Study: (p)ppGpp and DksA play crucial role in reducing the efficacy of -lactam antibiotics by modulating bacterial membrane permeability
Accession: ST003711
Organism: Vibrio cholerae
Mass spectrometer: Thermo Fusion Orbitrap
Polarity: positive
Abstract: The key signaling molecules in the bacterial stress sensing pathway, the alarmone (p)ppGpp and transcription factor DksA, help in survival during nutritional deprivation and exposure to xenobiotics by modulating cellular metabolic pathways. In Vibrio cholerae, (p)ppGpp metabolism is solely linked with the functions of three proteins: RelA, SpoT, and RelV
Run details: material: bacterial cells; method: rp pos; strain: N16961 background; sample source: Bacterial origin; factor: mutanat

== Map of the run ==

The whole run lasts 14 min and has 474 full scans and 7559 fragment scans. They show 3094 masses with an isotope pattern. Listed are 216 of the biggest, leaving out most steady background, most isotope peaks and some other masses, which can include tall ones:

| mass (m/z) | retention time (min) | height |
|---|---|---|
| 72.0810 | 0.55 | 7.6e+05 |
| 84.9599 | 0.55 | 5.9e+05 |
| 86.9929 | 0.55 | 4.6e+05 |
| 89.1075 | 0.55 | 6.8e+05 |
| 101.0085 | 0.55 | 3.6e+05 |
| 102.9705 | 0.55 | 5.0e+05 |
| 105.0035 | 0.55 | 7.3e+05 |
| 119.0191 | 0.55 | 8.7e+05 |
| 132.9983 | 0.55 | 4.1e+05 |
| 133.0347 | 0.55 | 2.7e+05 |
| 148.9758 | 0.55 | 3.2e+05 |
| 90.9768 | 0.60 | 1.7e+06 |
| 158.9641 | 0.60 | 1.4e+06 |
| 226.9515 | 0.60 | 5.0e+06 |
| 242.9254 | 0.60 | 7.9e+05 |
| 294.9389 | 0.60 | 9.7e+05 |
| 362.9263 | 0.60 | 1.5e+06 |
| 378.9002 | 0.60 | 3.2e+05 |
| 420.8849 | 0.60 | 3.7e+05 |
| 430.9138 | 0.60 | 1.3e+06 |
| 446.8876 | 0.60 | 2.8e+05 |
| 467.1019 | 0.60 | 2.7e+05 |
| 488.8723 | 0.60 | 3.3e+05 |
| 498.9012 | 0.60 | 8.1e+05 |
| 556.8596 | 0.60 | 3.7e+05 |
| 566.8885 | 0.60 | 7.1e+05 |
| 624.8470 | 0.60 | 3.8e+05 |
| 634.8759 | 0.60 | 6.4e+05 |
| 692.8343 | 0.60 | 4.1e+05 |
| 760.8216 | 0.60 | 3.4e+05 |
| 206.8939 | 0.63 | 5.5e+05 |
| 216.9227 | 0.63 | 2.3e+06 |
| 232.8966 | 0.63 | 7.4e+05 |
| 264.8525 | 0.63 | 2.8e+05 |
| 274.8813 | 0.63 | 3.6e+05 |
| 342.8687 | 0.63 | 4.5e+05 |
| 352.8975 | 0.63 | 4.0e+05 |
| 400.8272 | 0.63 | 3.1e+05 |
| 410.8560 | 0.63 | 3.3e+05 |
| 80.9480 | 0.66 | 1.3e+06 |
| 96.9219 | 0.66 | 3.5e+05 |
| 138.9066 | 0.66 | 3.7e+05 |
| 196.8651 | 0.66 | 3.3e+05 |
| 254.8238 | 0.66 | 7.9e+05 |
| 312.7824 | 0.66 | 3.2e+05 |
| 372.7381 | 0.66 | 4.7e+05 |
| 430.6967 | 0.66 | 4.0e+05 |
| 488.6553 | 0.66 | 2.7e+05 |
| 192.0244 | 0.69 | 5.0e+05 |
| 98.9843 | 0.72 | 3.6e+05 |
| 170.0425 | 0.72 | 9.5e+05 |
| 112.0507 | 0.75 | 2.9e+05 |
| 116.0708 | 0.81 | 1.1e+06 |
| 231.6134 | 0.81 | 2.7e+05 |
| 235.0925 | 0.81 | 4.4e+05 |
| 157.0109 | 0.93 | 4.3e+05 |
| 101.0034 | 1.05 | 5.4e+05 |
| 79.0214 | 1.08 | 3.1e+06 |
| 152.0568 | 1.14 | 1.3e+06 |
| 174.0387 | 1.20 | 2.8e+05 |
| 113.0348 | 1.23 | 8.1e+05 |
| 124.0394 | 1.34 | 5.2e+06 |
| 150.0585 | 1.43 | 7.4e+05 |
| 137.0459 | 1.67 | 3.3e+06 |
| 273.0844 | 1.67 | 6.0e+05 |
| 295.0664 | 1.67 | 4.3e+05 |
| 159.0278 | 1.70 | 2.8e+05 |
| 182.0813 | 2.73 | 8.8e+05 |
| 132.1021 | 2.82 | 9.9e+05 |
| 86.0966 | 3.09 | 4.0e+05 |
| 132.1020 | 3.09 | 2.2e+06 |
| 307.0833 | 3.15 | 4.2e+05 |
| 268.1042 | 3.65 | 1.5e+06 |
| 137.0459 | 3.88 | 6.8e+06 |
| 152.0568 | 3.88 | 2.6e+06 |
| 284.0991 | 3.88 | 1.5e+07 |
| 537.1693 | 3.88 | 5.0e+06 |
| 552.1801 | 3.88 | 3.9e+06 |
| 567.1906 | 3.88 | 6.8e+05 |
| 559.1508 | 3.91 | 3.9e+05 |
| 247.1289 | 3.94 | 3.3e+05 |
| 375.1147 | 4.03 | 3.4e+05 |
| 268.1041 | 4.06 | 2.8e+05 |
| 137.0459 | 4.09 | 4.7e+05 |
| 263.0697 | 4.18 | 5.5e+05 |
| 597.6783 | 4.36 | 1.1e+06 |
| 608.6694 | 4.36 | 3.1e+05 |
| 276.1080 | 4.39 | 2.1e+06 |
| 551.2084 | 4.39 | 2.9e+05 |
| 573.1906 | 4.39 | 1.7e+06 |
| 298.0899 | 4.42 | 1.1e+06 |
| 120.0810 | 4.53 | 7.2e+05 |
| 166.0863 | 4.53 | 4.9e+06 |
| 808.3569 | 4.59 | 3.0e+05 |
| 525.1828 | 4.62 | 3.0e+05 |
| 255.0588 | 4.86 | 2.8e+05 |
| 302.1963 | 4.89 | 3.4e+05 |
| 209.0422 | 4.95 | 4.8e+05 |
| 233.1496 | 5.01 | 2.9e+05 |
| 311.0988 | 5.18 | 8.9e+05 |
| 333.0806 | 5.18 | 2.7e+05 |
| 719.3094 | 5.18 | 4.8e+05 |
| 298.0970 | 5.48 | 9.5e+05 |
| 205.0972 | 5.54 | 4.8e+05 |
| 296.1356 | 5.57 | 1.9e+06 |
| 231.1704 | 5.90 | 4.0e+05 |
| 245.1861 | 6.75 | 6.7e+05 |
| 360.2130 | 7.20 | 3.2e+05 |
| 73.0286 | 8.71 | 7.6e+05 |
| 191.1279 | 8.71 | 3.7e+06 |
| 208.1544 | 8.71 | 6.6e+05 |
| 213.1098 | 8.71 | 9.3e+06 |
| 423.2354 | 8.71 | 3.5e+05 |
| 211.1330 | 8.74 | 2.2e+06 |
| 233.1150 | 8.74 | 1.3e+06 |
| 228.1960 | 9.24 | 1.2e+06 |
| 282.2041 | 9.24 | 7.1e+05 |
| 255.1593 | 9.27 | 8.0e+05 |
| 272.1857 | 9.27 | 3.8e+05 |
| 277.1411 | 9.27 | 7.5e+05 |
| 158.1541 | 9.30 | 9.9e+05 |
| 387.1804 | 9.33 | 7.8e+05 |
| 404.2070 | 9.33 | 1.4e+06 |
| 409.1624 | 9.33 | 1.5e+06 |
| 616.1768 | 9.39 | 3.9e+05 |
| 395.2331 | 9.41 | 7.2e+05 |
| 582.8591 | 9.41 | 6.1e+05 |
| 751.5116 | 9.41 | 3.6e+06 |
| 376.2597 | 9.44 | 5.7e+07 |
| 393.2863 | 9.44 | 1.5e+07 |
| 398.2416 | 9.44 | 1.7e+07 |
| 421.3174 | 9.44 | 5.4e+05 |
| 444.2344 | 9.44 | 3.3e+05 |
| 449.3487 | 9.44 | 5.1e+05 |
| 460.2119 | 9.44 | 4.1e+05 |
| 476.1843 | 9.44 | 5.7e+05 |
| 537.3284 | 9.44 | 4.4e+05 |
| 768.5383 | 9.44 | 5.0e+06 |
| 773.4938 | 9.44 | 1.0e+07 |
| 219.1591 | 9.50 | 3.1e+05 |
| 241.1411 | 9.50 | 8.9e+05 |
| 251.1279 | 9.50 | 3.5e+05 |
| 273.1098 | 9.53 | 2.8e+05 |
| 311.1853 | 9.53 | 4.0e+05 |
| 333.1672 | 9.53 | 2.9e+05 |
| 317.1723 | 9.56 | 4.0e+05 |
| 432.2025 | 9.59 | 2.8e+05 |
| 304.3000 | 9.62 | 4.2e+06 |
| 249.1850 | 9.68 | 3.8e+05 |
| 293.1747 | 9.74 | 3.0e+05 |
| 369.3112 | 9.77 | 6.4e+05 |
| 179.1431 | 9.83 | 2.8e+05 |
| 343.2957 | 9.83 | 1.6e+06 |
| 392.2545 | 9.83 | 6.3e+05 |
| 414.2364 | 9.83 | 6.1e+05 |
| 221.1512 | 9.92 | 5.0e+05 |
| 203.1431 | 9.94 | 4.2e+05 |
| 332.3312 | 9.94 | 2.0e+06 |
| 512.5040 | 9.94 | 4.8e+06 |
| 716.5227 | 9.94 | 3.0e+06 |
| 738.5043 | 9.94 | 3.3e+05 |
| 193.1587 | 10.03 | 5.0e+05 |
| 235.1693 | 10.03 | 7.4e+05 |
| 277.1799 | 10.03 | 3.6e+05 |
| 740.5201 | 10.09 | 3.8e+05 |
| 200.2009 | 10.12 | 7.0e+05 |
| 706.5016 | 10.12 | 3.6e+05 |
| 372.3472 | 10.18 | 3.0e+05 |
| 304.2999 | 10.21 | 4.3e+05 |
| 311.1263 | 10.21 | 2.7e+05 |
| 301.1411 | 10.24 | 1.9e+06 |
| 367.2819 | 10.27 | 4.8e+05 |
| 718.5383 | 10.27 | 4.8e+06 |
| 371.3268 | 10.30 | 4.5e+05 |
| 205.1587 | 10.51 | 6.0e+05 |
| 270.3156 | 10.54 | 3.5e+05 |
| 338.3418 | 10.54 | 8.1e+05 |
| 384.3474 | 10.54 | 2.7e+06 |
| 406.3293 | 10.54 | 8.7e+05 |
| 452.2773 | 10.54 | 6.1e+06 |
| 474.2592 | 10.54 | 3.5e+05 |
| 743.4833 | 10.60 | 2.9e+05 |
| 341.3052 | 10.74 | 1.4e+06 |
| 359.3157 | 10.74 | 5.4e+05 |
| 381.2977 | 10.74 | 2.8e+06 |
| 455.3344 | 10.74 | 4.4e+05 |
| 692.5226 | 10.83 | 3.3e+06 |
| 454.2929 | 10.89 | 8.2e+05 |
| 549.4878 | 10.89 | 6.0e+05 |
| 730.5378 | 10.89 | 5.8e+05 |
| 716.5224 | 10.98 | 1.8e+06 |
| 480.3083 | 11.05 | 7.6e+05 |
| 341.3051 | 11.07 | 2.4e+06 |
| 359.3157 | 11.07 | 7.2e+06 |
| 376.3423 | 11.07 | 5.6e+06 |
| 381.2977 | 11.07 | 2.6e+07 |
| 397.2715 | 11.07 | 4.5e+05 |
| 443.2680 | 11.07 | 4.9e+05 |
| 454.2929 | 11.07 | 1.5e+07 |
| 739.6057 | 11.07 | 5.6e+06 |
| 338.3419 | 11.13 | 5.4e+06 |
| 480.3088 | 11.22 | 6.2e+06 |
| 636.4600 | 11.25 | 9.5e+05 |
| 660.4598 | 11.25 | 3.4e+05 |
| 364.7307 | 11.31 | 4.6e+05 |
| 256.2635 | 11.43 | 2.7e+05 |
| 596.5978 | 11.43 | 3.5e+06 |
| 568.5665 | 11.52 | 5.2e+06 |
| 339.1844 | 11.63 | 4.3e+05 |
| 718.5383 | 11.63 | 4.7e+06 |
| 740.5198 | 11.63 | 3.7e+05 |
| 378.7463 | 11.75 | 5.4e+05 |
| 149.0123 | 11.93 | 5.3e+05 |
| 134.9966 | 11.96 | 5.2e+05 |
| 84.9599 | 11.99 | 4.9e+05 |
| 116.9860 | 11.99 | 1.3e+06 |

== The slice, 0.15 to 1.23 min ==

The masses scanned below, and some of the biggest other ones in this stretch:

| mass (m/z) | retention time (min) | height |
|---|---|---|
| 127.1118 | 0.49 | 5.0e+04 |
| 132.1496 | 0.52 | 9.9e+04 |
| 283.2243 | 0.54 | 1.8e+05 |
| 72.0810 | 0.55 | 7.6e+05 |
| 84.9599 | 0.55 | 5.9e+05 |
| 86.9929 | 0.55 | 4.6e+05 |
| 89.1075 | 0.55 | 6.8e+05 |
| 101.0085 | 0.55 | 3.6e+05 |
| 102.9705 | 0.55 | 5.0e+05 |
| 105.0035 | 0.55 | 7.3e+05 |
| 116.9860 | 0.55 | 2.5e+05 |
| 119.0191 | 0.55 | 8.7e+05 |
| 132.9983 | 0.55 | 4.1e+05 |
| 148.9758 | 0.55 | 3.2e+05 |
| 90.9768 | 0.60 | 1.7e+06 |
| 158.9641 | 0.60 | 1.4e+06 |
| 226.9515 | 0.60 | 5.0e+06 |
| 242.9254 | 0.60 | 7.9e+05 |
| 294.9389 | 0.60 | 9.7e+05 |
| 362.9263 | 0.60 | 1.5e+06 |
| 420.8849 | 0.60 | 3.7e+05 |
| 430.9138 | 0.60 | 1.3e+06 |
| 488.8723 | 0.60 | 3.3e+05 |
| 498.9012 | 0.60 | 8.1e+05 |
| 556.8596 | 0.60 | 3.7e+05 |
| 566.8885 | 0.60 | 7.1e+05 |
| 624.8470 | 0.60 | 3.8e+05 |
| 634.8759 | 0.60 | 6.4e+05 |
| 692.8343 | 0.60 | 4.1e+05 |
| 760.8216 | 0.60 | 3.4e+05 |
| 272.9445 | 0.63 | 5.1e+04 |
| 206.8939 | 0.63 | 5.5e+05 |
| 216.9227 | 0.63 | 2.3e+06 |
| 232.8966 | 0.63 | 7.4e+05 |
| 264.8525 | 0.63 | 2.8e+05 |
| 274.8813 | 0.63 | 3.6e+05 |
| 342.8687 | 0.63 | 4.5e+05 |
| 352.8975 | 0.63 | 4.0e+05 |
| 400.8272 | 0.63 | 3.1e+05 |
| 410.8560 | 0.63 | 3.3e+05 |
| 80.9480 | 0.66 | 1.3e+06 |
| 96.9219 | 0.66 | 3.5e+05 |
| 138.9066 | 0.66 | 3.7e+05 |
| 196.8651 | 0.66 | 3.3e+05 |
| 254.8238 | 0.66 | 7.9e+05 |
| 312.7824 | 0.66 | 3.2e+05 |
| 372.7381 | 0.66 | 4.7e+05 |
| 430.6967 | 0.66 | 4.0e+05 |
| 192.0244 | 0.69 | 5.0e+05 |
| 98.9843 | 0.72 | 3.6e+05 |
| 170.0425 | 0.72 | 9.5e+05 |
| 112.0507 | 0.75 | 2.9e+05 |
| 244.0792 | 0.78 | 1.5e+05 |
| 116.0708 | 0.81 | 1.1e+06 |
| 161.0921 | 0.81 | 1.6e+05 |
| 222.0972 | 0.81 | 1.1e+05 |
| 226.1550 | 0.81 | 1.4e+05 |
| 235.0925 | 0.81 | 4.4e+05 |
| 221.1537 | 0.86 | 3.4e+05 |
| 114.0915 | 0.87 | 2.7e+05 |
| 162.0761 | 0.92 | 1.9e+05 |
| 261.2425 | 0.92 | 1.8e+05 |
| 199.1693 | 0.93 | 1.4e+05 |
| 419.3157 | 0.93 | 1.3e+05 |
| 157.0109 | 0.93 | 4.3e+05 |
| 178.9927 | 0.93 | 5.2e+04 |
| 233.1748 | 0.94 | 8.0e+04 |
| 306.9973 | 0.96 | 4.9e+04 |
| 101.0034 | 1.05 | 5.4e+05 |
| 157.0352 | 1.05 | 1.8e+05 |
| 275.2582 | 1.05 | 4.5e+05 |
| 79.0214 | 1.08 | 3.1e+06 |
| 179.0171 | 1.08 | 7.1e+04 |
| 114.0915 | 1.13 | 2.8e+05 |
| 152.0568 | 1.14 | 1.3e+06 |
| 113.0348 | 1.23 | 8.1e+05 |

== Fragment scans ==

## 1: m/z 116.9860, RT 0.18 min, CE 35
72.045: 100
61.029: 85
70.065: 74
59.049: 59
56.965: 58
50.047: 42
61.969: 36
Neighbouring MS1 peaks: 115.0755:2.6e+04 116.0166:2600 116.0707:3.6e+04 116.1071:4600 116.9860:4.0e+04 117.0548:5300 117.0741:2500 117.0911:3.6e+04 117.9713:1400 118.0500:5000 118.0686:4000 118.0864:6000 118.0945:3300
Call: Likely inorganic or metal-containing ion. A better scan would help confirm this. The spectrum may be mixed.

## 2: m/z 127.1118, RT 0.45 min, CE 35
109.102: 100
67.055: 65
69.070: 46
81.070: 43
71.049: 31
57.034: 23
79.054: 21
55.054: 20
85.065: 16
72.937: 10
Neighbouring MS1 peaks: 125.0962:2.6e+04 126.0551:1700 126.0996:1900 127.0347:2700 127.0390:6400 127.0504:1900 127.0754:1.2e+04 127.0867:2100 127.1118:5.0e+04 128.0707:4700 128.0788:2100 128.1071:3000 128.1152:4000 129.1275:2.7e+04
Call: Likely formula C8H14O ([M+H]+, ion C8H15O+).

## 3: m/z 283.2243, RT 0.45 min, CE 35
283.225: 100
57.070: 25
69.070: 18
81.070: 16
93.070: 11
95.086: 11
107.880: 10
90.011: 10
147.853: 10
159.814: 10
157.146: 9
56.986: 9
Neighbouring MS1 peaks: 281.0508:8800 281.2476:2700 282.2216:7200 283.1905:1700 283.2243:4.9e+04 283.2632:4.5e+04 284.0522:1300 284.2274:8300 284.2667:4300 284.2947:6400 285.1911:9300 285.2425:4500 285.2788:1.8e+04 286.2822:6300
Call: Likely formula C15H32O3 ([M+Na]+, ion C15H32NaO3+). Likely class: Organooxygen compounds. Another ion of the same compound would help confirm this.

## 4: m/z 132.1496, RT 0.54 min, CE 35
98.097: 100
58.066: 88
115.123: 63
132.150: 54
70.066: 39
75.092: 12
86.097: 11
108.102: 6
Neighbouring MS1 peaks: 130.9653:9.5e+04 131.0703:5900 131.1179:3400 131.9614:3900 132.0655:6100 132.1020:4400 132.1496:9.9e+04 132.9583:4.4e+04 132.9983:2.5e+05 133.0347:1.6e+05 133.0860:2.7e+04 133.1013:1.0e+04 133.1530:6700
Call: Bis(3-aminopropyl)amine, C6H17N3, [M+H]+, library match (level 2). SMILES NCCCNCCCN. Class: Organic nitrogen compounds > Organonitrogen compounds.

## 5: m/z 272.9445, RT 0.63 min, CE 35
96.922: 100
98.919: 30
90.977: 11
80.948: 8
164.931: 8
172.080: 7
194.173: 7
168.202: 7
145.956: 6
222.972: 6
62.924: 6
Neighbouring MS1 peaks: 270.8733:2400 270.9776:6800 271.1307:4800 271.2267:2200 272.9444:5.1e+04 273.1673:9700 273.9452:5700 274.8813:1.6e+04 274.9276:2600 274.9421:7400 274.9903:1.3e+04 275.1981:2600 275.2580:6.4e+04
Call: Likely inorganic or metal-containing ion.

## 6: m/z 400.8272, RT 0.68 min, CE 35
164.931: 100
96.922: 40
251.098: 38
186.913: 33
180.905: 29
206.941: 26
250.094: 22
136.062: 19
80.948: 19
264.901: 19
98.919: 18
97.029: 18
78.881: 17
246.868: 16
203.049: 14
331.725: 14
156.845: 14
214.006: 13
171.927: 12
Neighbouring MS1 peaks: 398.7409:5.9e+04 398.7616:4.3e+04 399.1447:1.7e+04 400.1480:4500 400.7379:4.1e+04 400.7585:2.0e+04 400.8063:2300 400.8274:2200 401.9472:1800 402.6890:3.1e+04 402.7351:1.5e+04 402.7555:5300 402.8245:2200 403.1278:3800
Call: Likely inorganic or metal-containing ion. The spectrum may be mixed.

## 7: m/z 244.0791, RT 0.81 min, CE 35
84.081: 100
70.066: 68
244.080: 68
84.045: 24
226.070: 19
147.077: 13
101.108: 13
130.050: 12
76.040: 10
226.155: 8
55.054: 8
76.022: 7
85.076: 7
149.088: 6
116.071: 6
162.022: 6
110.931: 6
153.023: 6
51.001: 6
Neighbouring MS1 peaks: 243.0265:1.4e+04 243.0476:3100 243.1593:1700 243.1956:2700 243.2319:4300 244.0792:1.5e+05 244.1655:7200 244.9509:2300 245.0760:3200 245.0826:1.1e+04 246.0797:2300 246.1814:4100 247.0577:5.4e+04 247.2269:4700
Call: Likely formula C8H15NO6 ([M+Na]+, ion C8H15NNaO6+).

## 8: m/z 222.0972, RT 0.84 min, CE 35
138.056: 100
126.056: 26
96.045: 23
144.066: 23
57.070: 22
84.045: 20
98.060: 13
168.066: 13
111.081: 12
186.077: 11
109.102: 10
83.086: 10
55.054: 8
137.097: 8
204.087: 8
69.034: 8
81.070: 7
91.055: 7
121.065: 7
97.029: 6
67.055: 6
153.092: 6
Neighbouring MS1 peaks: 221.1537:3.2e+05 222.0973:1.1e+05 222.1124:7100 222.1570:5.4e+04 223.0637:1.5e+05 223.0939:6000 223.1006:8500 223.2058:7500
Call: Comes out with scan 7, and the two masses fit one molecule, C8H15NO6, as [M+Na]+ there and [M+H]+ here. Tentatively N-acetylglucosamine, CC(=O)NC1C(O)OC(CO)C(O)C1O or a related isomer (C8H15NO6, [M+H]+). Likely class: Organooxygen compounds.

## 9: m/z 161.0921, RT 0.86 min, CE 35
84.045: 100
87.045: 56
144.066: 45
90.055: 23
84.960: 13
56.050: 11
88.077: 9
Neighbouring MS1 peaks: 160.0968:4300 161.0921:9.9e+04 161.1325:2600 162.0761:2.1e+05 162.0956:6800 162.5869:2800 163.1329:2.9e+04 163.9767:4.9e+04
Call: The ion is C6H13N2O3+.

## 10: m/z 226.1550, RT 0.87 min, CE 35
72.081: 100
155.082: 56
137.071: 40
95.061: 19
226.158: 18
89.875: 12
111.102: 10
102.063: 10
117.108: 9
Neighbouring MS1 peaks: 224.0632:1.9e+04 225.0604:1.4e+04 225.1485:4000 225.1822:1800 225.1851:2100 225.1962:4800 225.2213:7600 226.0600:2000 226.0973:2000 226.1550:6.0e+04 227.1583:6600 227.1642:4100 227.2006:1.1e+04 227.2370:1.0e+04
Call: Best ion formula, uncertain: C11H20N3O2+.

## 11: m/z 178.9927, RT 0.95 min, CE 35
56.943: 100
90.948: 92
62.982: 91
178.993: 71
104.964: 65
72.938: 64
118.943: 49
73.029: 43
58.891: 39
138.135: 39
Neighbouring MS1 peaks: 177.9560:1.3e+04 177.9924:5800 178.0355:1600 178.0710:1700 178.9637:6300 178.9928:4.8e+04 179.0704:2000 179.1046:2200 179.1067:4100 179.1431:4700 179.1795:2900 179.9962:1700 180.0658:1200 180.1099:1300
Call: Likely inorganic or metal-containing ion.

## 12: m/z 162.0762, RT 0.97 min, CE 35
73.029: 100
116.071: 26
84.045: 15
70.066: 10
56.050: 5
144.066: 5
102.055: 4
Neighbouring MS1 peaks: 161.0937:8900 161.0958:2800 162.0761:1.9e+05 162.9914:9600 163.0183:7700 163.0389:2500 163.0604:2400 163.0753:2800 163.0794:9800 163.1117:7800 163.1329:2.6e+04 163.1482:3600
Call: The ion is C6H12NO4+.

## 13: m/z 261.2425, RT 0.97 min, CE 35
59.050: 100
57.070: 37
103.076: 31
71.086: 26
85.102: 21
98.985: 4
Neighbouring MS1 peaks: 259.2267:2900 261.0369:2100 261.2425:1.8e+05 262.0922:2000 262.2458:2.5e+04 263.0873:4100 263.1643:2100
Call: Likely formula C15H32O3 ([M+H]+, ion C15H33O3+). Likely class: Organooxygen compounds.
Ranked candidates for C15H32O3 [M+H]+:
- 1-[2-(2-methoxyethoxy)ethoxy]decane, CCCCCCCCCCOCCOCCOC (0.45)
- other (0.55)

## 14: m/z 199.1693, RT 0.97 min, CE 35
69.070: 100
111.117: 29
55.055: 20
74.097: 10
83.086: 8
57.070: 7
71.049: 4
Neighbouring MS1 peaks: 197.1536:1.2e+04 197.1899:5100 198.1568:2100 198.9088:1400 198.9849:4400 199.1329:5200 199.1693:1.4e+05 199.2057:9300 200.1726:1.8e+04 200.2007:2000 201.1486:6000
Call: The ion is C12H23O2+.

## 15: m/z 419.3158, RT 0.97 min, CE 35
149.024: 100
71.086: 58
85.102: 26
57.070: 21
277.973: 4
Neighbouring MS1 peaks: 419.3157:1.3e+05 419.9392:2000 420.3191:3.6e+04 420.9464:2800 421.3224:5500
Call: Level 4: C26H42O4 | [M+H]+.

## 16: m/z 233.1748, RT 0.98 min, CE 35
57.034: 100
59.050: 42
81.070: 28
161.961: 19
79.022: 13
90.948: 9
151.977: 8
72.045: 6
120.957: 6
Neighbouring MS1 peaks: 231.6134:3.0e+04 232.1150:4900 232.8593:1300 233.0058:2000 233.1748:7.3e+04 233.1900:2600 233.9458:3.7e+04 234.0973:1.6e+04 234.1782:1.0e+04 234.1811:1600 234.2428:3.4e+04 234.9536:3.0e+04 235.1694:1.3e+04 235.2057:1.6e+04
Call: The ion is C12H25O4+.
Ranked candidates:
- C=CCOCC(C)OCC(C)OCC(C)O as [M+H]+ (0.05)
- Tetrapropylene glycol, CC(O)COC(C)COC(C)COC(C)CO as [M+H-H2O]+ (0.05)
- other (0.90)

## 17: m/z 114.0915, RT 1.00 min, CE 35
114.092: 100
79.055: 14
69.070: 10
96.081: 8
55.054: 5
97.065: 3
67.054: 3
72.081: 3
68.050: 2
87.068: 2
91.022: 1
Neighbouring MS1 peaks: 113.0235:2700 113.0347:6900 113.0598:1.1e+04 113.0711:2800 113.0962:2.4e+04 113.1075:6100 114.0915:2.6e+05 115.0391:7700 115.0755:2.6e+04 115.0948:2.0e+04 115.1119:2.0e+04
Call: The ion is C6H12NO+.

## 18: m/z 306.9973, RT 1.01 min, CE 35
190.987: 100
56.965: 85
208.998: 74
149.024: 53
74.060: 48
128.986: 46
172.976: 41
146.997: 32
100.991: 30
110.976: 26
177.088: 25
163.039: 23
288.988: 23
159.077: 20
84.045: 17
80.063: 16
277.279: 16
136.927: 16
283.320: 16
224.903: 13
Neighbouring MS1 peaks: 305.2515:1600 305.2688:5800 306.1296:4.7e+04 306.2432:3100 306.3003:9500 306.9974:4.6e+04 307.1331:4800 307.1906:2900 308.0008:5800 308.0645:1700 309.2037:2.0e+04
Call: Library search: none. Formula: undetermined. Losses from the precursor: H2O to 288.988. Small ions: 84.045 C4H6NO+, 74.060 C3H8NO+. Possible markers: 84.045 (glutamate or glutamine fragment).

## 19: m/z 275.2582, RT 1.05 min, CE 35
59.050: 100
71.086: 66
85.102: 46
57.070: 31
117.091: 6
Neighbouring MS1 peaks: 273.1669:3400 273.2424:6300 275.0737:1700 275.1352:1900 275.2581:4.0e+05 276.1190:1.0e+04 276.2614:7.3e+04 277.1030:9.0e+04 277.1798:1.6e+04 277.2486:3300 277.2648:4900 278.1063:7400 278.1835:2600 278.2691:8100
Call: Likely formula C16H34O3 ([M+H]+, ion C16H35O3+).
Ranked candidates for C16H34O3 [M+H]+:
- 1-(1-decoxypropan-2-yloxy)propan-2-ol, CCCCCCCCCCOCC(C)OCC(C)O (0.11)
- CC(C)CCCC(C)CCOCC(C)OCC(C)O (in silico) (0.08)
- other (0.81)

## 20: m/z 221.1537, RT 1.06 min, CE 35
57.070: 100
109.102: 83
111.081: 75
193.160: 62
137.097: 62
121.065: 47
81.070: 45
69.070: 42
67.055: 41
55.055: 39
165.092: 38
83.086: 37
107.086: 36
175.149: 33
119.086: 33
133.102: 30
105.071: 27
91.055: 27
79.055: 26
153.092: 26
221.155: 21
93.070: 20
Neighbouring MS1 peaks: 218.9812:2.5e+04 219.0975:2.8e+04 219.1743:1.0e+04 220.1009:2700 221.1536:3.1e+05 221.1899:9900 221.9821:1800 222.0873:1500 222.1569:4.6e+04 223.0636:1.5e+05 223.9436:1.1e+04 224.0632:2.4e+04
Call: The ion is C14H21O2+.

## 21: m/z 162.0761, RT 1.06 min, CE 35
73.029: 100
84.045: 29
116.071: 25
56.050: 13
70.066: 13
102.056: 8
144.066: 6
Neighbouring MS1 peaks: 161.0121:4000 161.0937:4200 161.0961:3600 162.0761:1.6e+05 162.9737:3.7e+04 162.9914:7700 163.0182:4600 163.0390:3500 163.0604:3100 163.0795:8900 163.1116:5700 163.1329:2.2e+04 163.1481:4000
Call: The ion is C6H12NO4+.

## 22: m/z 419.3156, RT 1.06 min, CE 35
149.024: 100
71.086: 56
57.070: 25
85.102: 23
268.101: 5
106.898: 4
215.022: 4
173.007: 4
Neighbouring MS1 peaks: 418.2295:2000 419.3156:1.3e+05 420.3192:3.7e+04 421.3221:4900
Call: Best formula C26H42O4 as [M+H]+; not identified further.

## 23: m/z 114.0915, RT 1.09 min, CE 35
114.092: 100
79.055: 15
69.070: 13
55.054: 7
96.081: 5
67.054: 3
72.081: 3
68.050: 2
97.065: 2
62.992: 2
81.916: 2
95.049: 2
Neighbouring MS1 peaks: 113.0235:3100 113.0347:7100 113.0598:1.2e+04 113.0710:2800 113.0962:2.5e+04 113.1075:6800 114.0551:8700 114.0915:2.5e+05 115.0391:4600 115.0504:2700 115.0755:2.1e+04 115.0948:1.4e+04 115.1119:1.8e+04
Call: The ion is C6H12NO+.

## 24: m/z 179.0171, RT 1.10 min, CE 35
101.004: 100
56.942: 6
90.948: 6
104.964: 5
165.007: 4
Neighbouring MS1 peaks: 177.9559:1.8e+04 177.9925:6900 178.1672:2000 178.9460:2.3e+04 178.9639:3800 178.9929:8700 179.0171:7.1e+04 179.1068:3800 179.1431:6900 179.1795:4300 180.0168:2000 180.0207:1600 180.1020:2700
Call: The ion is C4H12NaO2S2+. Another ion of the same compound would help confirm this.

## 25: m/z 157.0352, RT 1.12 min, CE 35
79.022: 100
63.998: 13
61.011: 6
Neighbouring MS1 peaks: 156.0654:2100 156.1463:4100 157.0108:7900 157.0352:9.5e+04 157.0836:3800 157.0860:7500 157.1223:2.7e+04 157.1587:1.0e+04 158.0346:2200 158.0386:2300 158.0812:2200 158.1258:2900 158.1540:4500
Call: The ion is C4H13O2S2+.

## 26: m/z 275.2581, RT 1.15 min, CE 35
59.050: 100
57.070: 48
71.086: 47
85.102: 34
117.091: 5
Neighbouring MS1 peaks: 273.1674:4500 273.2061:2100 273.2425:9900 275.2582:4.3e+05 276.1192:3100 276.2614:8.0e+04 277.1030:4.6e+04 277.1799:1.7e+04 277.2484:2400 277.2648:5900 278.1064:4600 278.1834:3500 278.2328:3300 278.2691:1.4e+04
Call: Likely formula C16H34O3 ([M+H]+, ion C16H35O3+).
Ranked candidates for C16H34O3 [M+H]+:
- 1-(1-decoxypropan-2-yloxy)propan-2-ol, CCCCCCCCCCOCC(C)OCC(C)O (0.11)
- CC(C)CCCC(C)CCOCC(C)OCC(C)O (in silico) (0.08)
- other (0.81)

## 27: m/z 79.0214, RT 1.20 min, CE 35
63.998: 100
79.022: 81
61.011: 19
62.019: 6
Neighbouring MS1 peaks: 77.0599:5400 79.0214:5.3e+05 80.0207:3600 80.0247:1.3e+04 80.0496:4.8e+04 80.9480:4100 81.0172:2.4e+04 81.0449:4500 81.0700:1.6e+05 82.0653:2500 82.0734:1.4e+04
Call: Best structure, with high confidence: Dimethyl sulfoxide, C[S+](C)[O-] (C2H6OS, [M+H]+).
Ranked candidates for C2H6OS [M+H]+:
- Dimethyl sulfoxide, C[S+](C)[O-] (0.90)
- other (0.10)

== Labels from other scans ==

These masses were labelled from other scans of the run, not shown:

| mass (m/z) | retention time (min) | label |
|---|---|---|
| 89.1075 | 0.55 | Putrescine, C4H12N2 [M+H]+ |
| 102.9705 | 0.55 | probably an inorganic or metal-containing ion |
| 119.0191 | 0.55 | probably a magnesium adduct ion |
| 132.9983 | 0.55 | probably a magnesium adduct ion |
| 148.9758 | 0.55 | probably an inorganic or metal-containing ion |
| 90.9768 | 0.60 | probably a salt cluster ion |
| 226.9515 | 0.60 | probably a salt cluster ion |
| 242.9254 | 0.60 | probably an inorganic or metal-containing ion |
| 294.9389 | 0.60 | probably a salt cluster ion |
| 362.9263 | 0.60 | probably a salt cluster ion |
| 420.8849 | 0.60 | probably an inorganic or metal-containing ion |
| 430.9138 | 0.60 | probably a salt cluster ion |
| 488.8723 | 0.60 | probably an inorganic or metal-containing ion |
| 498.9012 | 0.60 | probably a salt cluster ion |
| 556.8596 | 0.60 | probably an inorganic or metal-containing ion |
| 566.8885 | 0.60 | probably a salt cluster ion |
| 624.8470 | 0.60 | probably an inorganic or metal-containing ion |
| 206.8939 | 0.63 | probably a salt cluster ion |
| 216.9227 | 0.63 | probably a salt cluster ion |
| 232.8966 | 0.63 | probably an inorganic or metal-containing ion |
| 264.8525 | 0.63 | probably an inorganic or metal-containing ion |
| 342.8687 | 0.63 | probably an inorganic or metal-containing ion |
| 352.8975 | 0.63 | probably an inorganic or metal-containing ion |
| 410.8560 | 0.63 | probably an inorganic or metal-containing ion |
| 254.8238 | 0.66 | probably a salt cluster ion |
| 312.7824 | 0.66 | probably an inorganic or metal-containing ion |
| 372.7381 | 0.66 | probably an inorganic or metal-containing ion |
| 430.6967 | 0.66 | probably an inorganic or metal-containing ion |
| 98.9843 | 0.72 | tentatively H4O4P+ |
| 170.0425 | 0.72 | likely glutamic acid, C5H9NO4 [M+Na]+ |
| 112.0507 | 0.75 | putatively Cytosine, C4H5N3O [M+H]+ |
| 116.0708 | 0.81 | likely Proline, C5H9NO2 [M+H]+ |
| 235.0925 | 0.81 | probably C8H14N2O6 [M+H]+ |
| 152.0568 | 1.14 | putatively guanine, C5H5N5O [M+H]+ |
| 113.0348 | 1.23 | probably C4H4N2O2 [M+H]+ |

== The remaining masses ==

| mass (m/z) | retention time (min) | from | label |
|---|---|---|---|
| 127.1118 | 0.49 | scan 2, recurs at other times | probably C8H14O [M+H]+ (perhaps background, or a peak's tail) |
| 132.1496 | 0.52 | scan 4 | putatively Bis(3-aminopropyl)amine, C6H17N3 [M+H]+, usually a lab contaminant |
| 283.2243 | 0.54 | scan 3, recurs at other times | probably C15H32O3 [M+Na]+ (perhaps background, or a peak's tail) |
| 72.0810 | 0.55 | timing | probably [M+H-NH3]+ of the molecule that gives 89.1075 (Putrescine) |
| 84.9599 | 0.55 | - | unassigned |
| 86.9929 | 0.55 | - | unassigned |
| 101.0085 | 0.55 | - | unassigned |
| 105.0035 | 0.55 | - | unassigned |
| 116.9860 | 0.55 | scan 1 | probably an inorganic or metal-containing ion |
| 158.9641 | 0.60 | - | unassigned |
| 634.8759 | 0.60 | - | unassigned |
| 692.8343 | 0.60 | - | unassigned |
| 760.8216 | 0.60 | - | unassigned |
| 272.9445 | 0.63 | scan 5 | probably an inorganic or metal-containing ion |
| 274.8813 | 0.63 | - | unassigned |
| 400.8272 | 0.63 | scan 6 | probably an inorganic or metal-containing ion |
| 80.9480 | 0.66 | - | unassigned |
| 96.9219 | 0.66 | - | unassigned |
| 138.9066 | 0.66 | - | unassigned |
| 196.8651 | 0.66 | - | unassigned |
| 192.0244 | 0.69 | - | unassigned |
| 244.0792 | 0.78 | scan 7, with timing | probably [M+Na]+ of the molecule that gives 222.0972 (tentatively N-acetylglucosamine or an isomer) |
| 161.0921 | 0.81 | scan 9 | C6H13N2O3+ |
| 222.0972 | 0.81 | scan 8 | tentatively N-acetylglucosamine or an isomer, C8H15NO6 [M+H]+ |
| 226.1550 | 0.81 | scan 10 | tentatively C11H20N3O2+ |
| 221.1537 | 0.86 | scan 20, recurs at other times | C14H21O2+ (perhaps background, or a peak's tail) |
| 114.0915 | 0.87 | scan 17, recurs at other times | C6H12NO+ (perhaps background, or a peak's tail) |
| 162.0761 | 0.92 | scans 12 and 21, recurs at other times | C6H12NO4+ (perhaps background, or a peak's tail) |
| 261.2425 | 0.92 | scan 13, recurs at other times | probably C15H32O3 [M+H]+ (perhaps background, or a peak's tail) |
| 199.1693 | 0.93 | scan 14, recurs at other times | C12H23O2+ (perhaps background, or a peak's tail) |
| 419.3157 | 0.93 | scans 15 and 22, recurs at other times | probably C26H42O4 [M+H]+ (perhaps background, or a peak's tail) |
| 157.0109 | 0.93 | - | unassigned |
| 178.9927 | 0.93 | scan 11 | probably an inorganic or metal-containing ion |
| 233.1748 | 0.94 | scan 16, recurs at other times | C12H25O4+ (perhaps background, or a peak's tail) |
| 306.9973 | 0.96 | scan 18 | unassigned |
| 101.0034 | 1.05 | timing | probably [M+Na]+ of the molecule that gives 79.0214 (Dimethyl sulfoxide), usually a lab contaminant |
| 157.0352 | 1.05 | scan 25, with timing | probably [2M+H]+ of the molecule that gives 79.0214 (Dimethyl sulfoxide), usually a lab contaminant |
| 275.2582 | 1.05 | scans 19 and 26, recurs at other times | probably C16H34O3 [M+H]+ (perhaps background, or a peak's tail) |
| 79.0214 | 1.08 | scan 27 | Dimethyl sulfoxide, C2H6OS [M+H]+, usually a lab contaminant |
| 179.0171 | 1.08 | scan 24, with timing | probably [2M+Na]+ of the molecule that gives 79.0214 (Dimethyl sulfoxide), usually a lab contaminant |
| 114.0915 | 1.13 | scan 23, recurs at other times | C6H12NO+ (perhaps background, or a peak's tail) |

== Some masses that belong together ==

- At 0.55 min, 2 masses probably come from one molecule, Putrescine (C4H12N2): 89.1075 [M+H]+ and 72.0810 [M+H-NH3]+.
- At 0.81 min, 2 masses probably come from one molecule, tentatively N-acetylglucosamine or an isomer (C8H15NO6): 222.0972 [M+H]+ and 244.0792 [M+Na]+.
- At 1.08 min, 4 masses probably come from one molecule, Dimethyl sulfoxide (C2H6OS), usually a lab contaminant: 79.0214 [M+H]+, 101.0034 [M+Na]+, 157.0352 [2M+H]+ and 179.0171 [2M+Na]+.